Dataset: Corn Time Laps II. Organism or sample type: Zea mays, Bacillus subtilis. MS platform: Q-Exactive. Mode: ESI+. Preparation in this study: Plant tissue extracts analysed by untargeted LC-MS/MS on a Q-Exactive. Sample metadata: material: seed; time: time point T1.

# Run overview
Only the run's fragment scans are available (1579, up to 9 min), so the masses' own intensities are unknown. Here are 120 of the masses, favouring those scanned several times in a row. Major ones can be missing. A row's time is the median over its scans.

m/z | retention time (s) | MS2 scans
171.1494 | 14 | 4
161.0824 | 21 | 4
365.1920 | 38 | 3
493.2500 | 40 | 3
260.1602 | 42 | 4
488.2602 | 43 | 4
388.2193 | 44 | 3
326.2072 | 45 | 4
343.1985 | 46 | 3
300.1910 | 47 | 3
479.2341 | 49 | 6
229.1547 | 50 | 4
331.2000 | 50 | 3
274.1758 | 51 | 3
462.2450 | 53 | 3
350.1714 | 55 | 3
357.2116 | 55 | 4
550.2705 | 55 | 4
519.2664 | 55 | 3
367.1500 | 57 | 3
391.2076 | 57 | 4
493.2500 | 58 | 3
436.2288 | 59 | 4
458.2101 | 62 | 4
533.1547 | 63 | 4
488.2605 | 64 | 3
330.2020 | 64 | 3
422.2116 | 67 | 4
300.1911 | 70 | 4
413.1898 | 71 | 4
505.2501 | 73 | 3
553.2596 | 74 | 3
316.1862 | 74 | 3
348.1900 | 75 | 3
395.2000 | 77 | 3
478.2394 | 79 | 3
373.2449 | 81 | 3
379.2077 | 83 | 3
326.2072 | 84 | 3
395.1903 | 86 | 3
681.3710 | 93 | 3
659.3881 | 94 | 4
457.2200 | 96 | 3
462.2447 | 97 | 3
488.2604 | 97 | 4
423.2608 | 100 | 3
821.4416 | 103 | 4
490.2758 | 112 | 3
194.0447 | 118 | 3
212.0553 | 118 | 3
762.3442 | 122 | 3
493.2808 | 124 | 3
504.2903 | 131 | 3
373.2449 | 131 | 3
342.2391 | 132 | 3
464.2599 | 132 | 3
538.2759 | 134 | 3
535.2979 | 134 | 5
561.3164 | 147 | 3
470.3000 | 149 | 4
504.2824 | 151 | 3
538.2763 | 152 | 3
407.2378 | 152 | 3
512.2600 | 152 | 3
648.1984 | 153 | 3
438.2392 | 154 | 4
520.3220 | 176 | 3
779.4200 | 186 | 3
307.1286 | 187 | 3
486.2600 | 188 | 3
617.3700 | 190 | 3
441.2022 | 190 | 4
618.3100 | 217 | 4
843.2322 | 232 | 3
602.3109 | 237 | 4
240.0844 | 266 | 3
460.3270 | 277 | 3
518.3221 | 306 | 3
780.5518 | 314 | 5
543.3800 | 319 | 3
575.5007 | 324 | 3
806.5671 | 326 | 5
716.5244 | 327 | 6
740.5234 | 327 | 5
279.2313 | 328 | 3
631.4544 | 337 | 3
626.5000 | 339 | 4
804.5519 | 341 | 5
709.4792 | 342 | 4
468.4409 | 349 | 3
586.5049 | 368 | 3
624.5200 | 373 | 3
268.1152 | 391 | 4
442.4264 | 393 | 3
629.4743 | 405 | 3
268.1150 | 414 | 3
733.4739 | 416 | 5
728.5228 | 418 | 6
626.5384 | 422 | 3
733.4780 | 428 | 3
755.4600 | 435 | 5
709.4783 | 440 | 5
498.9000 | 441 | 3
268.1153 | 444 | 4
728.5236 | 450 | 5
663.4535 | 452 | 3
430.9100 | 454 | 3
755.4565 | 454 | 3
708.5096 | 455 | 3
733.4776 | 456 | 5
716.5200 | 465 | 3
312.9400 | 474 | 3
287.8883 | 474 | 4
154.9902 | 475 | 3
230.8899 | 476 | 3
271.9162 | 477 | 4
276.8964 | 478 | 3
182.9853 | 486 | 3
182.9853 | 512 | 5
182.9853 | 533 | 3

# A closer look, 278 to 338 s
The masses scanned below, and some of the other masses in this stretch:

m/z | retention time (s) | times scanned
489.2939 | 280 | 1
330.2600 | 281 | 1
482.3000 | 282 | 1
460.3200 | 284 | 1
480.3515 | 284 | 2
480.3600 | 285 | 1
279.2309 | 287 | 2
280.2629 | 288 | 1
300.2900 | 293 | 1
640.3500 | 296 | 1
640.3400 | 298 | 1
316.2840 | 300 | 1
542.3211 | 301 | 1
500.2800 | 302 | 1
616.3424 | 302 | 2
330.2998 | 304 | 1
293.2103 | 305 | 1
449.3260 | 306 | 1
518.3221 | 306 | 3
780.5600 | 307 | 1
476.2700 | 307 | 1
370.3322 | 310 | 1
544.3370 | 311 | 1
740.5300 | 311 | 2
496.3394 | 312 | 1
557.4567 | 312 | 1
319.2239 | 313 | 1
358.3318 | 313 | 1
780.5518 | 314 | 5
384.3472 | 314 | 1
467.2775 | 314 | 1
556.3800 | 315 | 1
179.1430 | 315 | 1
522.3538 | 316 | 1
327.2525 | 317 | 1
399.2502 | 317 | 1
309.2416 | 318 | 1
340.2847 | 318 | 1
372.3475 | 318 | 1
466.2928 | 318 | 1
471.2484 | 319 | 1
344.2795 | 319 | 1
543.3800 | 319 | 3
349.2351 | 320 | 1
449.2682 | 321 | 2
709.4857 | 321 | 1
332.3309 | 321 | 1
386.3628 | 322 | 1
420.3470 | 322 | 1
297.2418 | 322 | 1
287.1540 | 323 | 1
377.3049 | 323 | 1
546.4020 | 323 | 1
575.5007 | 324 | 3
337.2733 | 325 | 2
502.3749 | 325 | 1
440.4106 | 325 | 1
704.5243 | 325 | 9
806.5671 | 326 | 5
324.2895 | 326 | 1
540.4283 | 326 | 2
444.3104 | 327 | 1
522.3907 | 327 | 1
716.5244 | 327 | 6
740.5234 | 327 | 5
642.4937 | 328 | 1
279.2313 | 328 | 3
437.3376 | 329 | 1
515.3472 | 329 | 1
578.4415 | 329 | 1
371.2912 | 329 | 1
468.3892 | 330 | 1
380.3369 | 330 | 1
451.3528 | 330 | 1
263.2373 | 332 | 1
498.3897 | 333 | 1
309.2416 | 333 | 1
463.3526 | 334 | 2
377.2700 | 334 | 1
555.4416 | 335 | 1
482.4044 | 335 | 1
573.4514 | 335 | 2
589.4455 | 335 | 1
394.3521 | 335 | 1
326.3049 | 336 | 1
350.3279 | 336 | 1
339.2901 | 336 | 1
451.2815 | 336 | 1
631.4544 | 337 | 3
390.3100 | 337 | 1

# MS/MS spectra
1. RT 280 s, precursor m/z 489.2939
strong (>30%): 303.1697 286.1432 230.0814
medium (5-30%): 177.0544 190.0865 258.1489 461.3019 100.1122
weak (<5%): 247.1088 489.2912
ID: Low-mass fragments fit 100.1122 C6H14N+. Formula candidates: C27H41N2O6+, score 0.10. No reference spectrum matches.

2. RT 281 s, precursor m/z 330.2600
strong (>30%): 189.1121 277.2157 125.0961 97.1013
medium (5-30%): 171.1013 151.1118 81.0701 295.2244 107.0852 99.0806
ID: Low-mass fragments fit 125.0961 C8H13O+, 107.0852 C8H11+, 99.0806 C6H11O+, 97.1013 C7H13+, 81.0701 C6H9+. No formula scored well. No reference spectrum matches.

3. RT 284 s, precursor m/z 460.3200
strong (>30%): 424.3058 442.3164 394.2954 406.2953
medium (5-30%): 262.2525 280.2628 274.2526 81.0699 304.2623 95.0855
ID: Low-mass fragments fit 95.0855 C7H11+, 81.0699 C6H9+. No formula scored well. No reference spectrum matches.

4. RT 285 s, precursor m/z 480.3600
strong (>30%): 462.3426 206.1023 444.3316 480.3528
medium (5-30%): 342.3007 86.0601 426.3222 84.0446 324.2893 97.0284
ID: Low-mass fragments fit 97.0284 C5H5O2+, 86.0601 C4H8NO+, 84.0446 C4H6NO+. Often a marker: 84.0446 (glutamate or glutamine fragment); isomers are possible. No formula scored well. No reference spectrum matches.

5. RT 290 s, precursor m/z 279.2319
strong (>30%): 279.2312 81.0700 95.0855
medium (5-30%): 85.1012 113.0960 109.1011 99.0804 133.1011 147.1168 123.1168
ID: Composition C18H31O2+; not identified further. (p = 1.00)

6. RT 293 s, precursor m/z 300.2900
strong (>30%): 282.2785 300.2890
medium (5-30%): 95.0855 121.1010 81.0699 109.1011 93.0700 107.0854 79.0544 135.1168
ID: Composition C18H38NO2+; not identified further. (p = 1.00)

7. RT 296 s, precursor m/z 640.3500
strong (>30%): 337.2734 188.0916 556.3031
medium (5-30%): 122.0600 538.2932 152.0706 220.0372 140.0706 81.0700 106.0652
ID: C29H55NO12P+; most likely C29H54NO12P as [M+H]+. No structure assigned. (p = 0.93).
Structure candidates for C29H54NO12P [M+H]+, most likely first:
  CCCCCC=CCC=CCCCCCCCC(=O)OCC(O)COP(=O)(O)OCCNCC1(O)OCC(O)C(O)C1O 39%
  CCCCCC=CCC=CCCCCCCCC(=O)OC(CO)COP(=O)(O)OCCNCC1(O)OCC(O)C(O)C1O 27%
  Hexosyl LPE 18:2, CCCCCC=CCC=CCCCCCCCC(=O)OC(CO)COP(=O)(O)OCCNC1OC(CO)C(O)C(O)C1O 6%
  something else 28%

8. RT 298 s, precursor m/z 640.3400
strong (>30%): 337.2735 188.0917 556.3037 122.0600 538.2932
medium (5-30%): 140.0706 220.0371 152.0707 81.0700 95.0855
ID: Low-mass fragments fit 152.0707 C8H10NO2+, 140.0706 C7H10NO2+, 95.0855 C7H11+, 81.0700 C6H9+. Formula candidates: C36H51NO7P+, score 0.11. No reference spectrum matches.

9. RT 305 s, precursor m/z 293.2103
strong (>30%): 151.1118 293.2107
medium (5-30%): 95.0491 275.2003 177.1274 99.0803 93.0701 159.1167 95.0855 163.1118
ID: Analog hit: FA 18:3;O | [M+H-H2O]+ | delta +15.9949 | +O. Ion formula C18H29O3+. Treat the relationship as a lead only.

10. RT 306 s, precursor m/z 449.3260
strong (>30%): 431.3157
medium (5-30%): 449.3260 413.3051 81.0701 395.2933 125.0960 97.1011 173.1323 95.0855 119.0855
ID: Composition C27H45O5+; not identified further. (p = 0.92)

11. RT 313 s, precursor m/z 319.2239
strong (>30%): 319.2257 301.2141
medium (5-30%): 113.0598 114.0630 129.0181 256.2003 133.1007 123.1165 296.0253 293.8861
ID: Precursor loses H2O to 301.2141. Tentatively the lipid FA 18:2;O (C18H32O3, [M+Na]+). (p = 0.53)

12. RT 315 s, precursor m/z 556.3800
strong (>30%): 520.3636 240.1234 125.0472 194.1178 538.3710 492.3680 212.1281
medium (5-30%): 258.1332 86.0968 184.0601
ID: Precursor loses H2O to 538.3710. Low-mass fragments fit 86.0968 C5H12N+. Often a marker: 86.0968 (leucine or isoleucine immonium); isomers are possible. Formula candidates: C28H55NNaO8+, score 0.31. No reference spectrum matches.

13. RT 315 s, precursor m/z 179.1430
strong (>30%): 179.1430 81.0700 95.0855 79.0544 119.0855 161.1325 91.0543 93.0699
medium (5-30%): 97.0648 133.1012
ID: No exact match. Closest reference: Perillaldehyde, C=C(C)C1CC=C(C=O)CC1 ([M+H]+ 151.1117), shifted by +28.0313 (+C2H4). That gives C12H18O ([M+H]+). The formula is firmer than the structure.

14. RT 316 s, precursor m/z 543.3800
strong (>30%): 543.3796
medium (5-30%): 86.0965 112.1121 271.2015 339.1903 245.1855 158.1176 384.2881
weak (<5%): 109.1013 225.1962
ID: Best ion formula, uncertain: C32H51N2O5+. (p = 0.61)

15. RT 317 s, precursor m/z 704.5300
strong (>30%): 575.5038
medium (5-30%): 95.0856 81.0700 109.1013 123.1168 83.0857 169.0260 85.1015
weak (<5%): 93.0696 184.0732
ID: Low-mass fragments fit 123.1168 C9H15+, 109.1013 C8H13+, 95.0856 C7H11+, 83.0857 C6H11+, 81.0700 C6H9+. Formula candidates: C38H74NO10+, score 0.73. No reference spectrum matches.

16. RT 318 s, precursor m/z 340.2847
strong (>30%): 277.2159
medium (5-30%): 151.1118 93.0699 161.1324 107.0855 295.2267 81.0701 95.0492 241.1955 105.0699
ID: C20H38NO3+; most likely C20H34O3 as [M+NH4]+. No structure assigned. (p = 0.94)

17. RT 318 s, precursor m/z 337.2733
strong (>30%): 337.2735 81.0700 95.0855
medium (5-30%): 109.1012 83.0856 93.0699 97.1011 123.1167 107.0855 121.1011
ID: Tentatively the lipid MG 18:2 (C21H38O4, [M+H-H2O]+). (p = 0.58)

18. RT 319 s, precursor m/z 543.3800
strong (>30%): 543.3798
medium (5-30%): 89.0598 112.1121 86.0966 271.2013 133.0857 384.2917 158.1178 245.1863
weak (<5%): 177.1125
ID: Low-mass fragments fit 158.1178 C8H16NO2+, 112.1121 C7H14N+, 89.0598 C4H9O2+, 86.0966 C5H12N+. Often a marker: 89.0598 (polyethylene glycol unit), 86.0966 (leucine or isoleucine immonium); isomers are possible. No formula scored well. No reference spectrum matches.

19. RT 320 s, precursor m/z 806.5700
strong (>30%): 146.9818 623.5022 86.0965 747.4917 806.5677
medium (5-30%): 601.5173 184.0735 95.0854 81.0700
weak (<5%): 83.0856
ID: C44H82NNaO8P+; most likely C44H82NO8P as [M+Na]+. No structure assigned. (p = 0.81) Likely class: Glycerophospholipids.

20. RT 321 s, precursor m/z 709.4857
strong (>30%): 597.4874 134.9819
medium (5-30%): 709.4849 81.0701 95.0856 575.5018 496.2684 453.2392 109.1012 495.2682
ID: Low-mass fragments fit 109.1012 C8H13+, 95.0856 C7H11+, 81.0701 C6H9+. No formula scored well. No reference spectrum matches.

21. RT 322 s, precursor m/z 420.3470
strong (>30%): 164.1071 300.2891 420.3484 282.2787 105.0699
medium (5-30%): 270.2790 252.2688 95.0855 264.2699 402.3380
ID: C26H46NO3+; most likely C26H45NO3 as [M+H]+. No structure assigned. (p = 0.76)

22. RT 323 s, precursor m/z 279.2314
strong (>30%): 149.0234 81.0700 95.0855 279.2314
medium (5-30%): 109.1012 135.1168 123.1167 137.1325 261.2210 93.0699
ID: Composition C18H31O2+; not identified further. (p = 1.00) Likely class: Fatty Acyls.

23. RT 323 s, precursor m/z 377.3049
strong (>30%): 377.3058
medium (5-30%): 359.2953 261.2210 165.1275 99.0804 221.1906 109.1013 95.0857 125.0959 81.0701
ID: Composition C24H41O3+; not identified further. (p = 0.99)

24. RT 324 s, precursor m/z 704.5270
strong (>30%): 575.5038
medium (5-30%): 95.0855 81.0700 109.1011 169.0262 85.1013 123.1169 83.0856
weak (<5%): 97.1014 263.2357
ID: [M+NH4]+ of C38H71O8P; a weak lead is CCCCCC=CCC=CCCCCCCCC(=O)OC(COC(=O)CCCCCCCCCCCCCCC)COP(=O)(O)OC or something close to it. (p = 0.55) Likely class: Glycerophospholipids.

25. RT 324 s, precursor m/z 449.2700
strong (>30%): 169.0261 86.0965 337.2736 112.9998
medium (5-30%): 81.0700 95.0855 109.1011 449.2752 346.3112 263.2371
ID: Low-mass fragments fit 109.1011 C8H13+, 95.0855 C7H11+, 86.0965 C5H12N+, 81.0700 C6H9+. Often a marker: 86.0965 (leucine or isoleucine immonium); isomers are possible. No formula scored well. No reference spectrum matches.

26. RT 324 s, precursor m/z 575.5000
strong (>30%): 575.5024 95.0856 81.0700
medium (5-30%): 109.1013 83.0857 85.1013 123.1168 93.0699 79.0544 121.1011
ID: Best ion formula, uncertain: C37H67O4+. This spectrum alone may not be enough to confirm it. (p = 0.54)

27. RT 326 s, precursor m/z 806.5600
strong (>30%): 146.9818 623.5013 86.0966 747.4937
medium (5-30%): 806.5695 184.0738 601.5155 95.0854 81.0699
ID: Low-mass fragments fit 95.0854 C7H11+, 86.0966 C5H12N+, 81.0699 C6H9+. No formula scored well. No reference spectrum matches.

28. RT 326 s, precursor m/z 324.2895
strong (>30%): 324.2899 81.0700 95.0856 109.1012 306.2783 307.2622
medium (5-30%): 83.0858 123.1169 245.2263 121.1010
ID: Composition C20H38NO2+; not identified further. (p = 1.00)

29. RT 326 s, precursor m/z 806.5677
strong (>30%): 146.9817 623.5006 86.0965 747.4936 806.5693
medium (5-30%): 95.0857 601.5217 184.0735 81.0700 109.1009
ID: Precursor loses C3H9N to 747.4936. C44H82NNaO8P+; most likely C44H82NO8P as [M+Na]+. No structure assigned. (p = 0.82)

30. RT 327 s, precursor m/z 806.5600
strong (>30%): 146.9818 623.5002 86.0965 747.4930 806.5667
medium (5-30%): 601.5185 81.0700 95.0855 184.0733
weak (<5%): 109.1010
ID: Low-mass fragments fit 95.0855 C7H11+, 86.0965 C5H12N+, 81.0700 C6H9+. No formula scored well. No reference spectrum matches.

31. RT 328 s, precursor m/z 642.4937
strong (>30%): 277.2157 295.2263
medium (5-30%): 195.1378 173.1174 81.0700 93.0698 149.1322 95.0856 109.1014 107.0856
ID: C36H68NO8+; most likely C36H64O8 as [M+NH4]+. No structure assigned. (p = 0.79)

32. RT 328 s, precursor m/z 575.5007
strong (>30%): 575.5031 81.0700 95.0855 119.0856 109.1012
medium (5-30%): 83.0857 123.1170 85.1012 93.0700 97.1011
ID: Low-mass fragments fit 119.0856 C9H11+, 109.1012 C8H13+, 95.0855 C7H11+, 83.0857 C6H11+, 81.0700 C6H9+. Formula candidates: C37H67O4+, score 0.29; C32H67N2O6+, score 0.09. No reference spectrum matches.

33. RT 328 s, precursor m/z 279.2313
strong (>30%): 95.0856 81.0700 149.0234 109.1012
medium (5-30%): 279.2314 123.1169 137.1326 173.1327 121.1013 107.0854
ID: Composition C18H31O2+; not identified further. (p = 1.00)

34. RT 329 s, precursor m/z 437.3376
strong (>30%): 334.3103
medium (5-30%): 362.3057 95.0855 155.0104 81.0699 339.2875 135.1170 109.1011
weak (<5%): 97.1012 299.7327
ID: C25H45N2O4+; most likely C25H44N2O4 as [M+H]+. No structure assigned. (p = 0.97). Likely class: Carboxylic acids and derivatives.
Structure candidates for C25H44N2O4 [M+H]+, most likely first:
  CCCCCC=CCC=CCCCCCCCC(=O)NC(C(=O)NCC(=O)O)C(C)C (in silico) 15%
  something else 85%

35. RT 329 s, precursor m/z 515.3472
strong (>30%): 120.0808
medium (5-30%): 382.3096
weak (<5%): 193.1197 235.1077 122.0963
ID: C30H47N2O5+; most likely C30H46N2O5 as [M+H]+. No structure assigned. (p = 0.94). Likely class: Carboxylic acids and derivatives.
Structure candidates for C30H46N2O5 [M+H]+, most likely first:
  CCCCCC=CCC=CCCCCCCCC(=O)NC(Cc1ccccc1)C(=O)NC(CO)C(=O)O (in silico) 11%
  CCCCCC=CCC=CCCCCCCCC(=O)NC(CO)C(=O)NC(Cc1ccccc1)C(=O)O (in silico) 7%
  something else 82%

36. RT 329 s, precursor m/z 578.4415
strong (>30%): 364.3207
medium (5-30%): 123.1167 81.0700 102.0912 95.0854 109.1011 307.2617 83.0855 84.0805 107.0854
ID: Best ion formula, uncertain: C34H60NO6+. (p = 0.51)

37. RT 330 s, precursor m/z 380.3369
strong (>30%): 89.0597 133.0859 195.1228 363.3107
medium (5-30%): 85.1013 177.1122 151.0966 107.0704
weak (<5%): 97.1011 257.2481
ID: Precursor loses NH3 to 363.3107. [M+NH4]+ of C20H42O5; probably 3,6,9,12-Tetraoxatetracosan-1-ol, CCCCCCCCCCCCOCCOCCOCCOCCO or a near isomer. (p = 0.83)

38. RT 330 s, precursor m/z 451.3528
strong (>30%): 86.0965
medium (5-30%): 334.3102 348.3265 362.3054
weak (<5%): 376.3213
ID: C26H47N2O4+; most likely C26H46N2O4 as [M+H]+. No structure assigned. (p = 0.97)

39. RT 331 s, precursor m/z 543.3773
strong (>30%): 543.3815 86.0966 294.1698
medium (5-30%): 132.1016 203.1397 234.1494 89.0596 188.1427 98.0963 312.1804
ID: Low-mass fragments fit 98.0963 C6H12N+, 89.0596 C4H9O2+, 86.0966 C5H12N+. Often a marker: 89.0596 (polyethylene glycol unit), 86.0966 (leucine or isoleucine immonium); isomers are possible. Formula candidates: C32H51N2O5+, score 0.08. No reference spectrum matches.

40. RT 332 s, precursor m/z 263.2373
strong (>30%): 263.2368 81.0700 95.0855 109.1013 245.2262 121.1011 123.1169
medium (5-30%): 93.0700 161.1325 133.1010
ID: Precursor loses H2O to 245.2262. Composition C18H31O+; not identified further. (p = 1.00)

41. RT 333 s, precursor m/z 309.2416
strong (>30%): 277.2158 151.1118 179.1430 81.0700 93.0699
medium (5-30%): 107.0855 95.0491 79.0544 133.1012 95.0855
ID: Precursor loses CH4O to 277.2158. Probably FA 18:3;O methyl ester, C19H32O3, as [M+H]+. (p = 0.75)

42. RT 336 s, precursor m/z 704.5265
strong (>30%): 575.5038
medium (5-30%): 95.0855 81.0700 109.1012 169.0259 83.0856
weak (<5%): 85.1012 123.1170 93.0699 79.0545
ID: [M+NH4]+ of C38H71O8P; a weak lead is CCCCCC=CCC=CCCCCCCCC(=O)OC(COC(=O)CCCCCCCCCCCCCCC)COP(=O)(O)OC or something close to it. (p = 0.55)

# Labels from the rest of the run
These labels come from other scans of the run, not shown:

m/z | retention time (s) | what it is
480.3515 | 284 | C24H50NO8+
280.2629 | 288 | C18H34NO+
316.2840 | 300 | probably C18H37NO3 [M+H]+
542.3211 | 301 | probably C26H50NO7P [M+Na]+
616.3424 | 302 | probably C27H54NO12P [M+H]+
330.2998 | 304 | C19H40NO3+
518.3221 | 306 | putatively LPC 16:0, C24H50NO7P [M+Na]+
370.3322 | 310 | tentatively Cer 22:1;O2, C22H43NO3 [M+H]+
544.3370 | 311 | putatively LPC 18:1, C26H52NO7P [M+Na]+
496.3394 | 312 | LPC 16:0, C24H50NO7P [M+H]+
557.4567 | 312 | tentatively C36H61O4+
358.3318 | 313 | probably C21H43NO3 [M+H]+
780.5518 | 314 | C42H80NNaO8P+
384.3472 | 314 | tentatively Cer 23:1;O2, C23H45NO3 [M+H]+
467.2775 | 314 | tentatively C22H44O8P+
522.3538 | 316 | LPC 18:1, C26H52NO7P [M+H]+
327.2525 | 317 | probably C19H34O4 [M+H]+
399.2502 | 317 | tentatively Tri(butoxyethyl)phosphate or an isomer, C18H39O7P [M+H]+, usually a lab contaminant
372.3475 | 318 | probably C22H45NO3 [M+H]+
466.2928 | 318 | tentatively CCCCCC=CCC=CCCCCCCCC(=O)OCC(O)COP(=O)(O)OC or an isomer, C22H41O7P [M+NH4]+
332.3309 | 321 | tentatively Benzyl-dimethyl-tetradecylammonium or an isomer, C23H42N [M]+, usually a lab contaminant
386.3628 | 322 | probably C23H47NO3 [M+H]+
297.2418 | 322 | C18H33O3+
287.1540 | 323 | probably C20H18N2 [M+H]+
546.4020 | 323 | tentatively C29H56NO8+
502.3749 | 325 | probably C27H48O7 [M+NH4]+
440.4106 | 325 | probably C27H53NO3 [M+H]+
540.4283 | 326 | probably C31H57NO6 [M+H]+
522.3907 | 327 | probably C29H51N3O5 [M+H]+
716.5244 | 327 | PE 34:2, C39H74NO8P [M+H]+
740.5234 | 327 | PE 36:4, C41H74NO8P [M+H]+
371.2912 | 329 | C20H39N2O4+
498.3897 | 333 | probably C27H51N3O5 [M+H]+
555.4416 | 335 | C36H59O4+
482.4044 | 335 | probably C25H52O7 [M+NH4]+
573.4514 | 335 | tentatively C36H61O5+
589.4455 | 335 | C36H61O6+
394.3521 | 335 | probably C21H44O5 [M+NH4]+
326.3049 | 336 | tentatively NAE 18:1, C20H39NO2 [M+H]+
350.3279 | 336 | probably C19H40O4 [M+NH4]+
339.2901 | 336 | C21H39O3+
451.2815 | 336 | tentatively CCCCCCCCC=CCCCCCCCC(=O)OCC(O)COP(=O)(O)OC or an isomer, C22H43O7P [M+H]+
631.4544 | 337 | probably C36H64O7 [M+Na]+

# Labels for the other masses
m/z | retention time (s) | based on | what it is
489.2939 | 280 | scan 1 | not assigned
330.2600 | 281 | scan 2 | not assigned
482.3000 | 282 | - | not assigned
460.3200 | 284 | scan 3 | not assigned
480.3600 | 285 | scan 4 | not assigned
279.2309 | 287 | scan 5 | C18H31O2+
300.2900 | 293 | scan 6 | C18H38NO2+
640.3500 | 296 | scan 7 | probably C29H54NO12P [M+H]+
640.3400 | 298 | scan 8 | not assigned
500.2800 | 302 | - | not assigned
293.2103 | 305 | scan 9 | C18H29O3+
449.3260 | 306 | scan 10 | C27H45O5+
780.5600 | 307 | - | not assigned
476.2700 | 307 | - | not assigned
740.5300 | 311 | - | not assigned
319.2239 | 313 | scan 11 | tentatively FA 18:2;O, C18H32O3 [M+Na]+
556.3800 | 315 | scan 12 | not assigned
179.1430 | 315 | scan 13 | probably C12H18O [M+H]+
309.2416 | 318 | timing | probably [M+H-H2O]+ of the molecule that gives 327.2525 (C19H34O4)
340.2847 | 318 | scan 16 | probably C20H34O3 [M+NH4]+
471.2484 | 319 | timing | probably [M+Na]+ of the molecule that gives 466.2928 (tentatively CCCCCC=CCC=CCCCCCCCC(=O)OCC(O)COP(=O)(O)OC or an isomer)
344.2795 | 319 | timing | probably [M+NH4]+ of the molecule that gives 327.2525 (C19H34O4)
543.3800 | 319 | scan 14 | tentatively C32H51N2O5+
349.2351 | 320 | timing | probably [M+Na]+ of the molecule that gives 327.2525 (C19H34O4)
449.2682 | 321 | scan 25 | not assigned
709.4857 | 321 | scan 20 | not assigned
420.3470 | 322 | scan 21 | probably C26H45NO3 [M+H]+
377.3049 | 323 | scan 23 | C24H41O3+
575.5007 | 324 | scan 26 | tentatively C37H67O4+
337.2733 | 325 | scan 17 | tentatively MG 18:2, C21H38O4 [M+H-H2O]+
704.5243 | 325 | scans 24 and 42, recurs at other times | tentatively CCCCCC=CCC=CCCCCCCCC(=O)OC(COC(=O)CCCCCCCCCCCCCCC)COP(=O)(O)OC or an isomer, C38H71O8P [M+NH4]+ (perhaps background, or a peak's tail)
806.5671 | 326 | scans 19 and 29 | probably C44H82NO8P [M+Na]+
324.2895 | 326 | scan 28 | C20H38NO2+
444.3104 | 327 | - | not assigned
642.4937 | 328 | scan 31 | probably C36H64O8 [M+NH4]+
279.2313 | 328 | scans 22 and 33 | C18H31O2+
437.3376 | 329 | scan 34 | probably C25H44N2O4 [M+H]+
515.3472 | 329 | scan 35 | probably C30H46N2O5 [M+H]+
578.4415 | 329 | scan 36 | tentatively C34H60NO6+
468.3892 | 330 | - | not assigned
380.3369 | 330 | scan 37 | likely 3,6,9,12-Tetraoxatetracosan-1-ol or an isomer, C20H42O5 [M+NH4]+, usually a lab contaminant
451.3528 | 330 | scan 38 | probably C26H46N2O4 [M+H]+
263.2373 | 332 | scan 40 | C18H31O+
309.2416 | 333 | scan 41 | likely FA 18:3;O methyl ester, C19H32O3 [M+H]+
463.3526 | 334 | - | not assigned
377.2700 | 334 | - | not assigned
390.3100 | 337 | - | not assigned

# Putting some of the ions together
- At 317 s, 4 masses probably come from one molecule, C19H34O4: 327.2525 [M+H]+, 349.2351 [M+Na]+, 344.2795 [M+NH4]+ and 309.2416 [M+H-H2O]+.
- At 318 s, 2 masses probably come from one molecule, tentatively CCCCCC=CCC=CCCCCCCCC(=O)OCC(O)COP(=O)(O)OC or an isomer (C22H41O7P): 466.2928 [M+NH4]+ and 471.2484 [M+Na]+.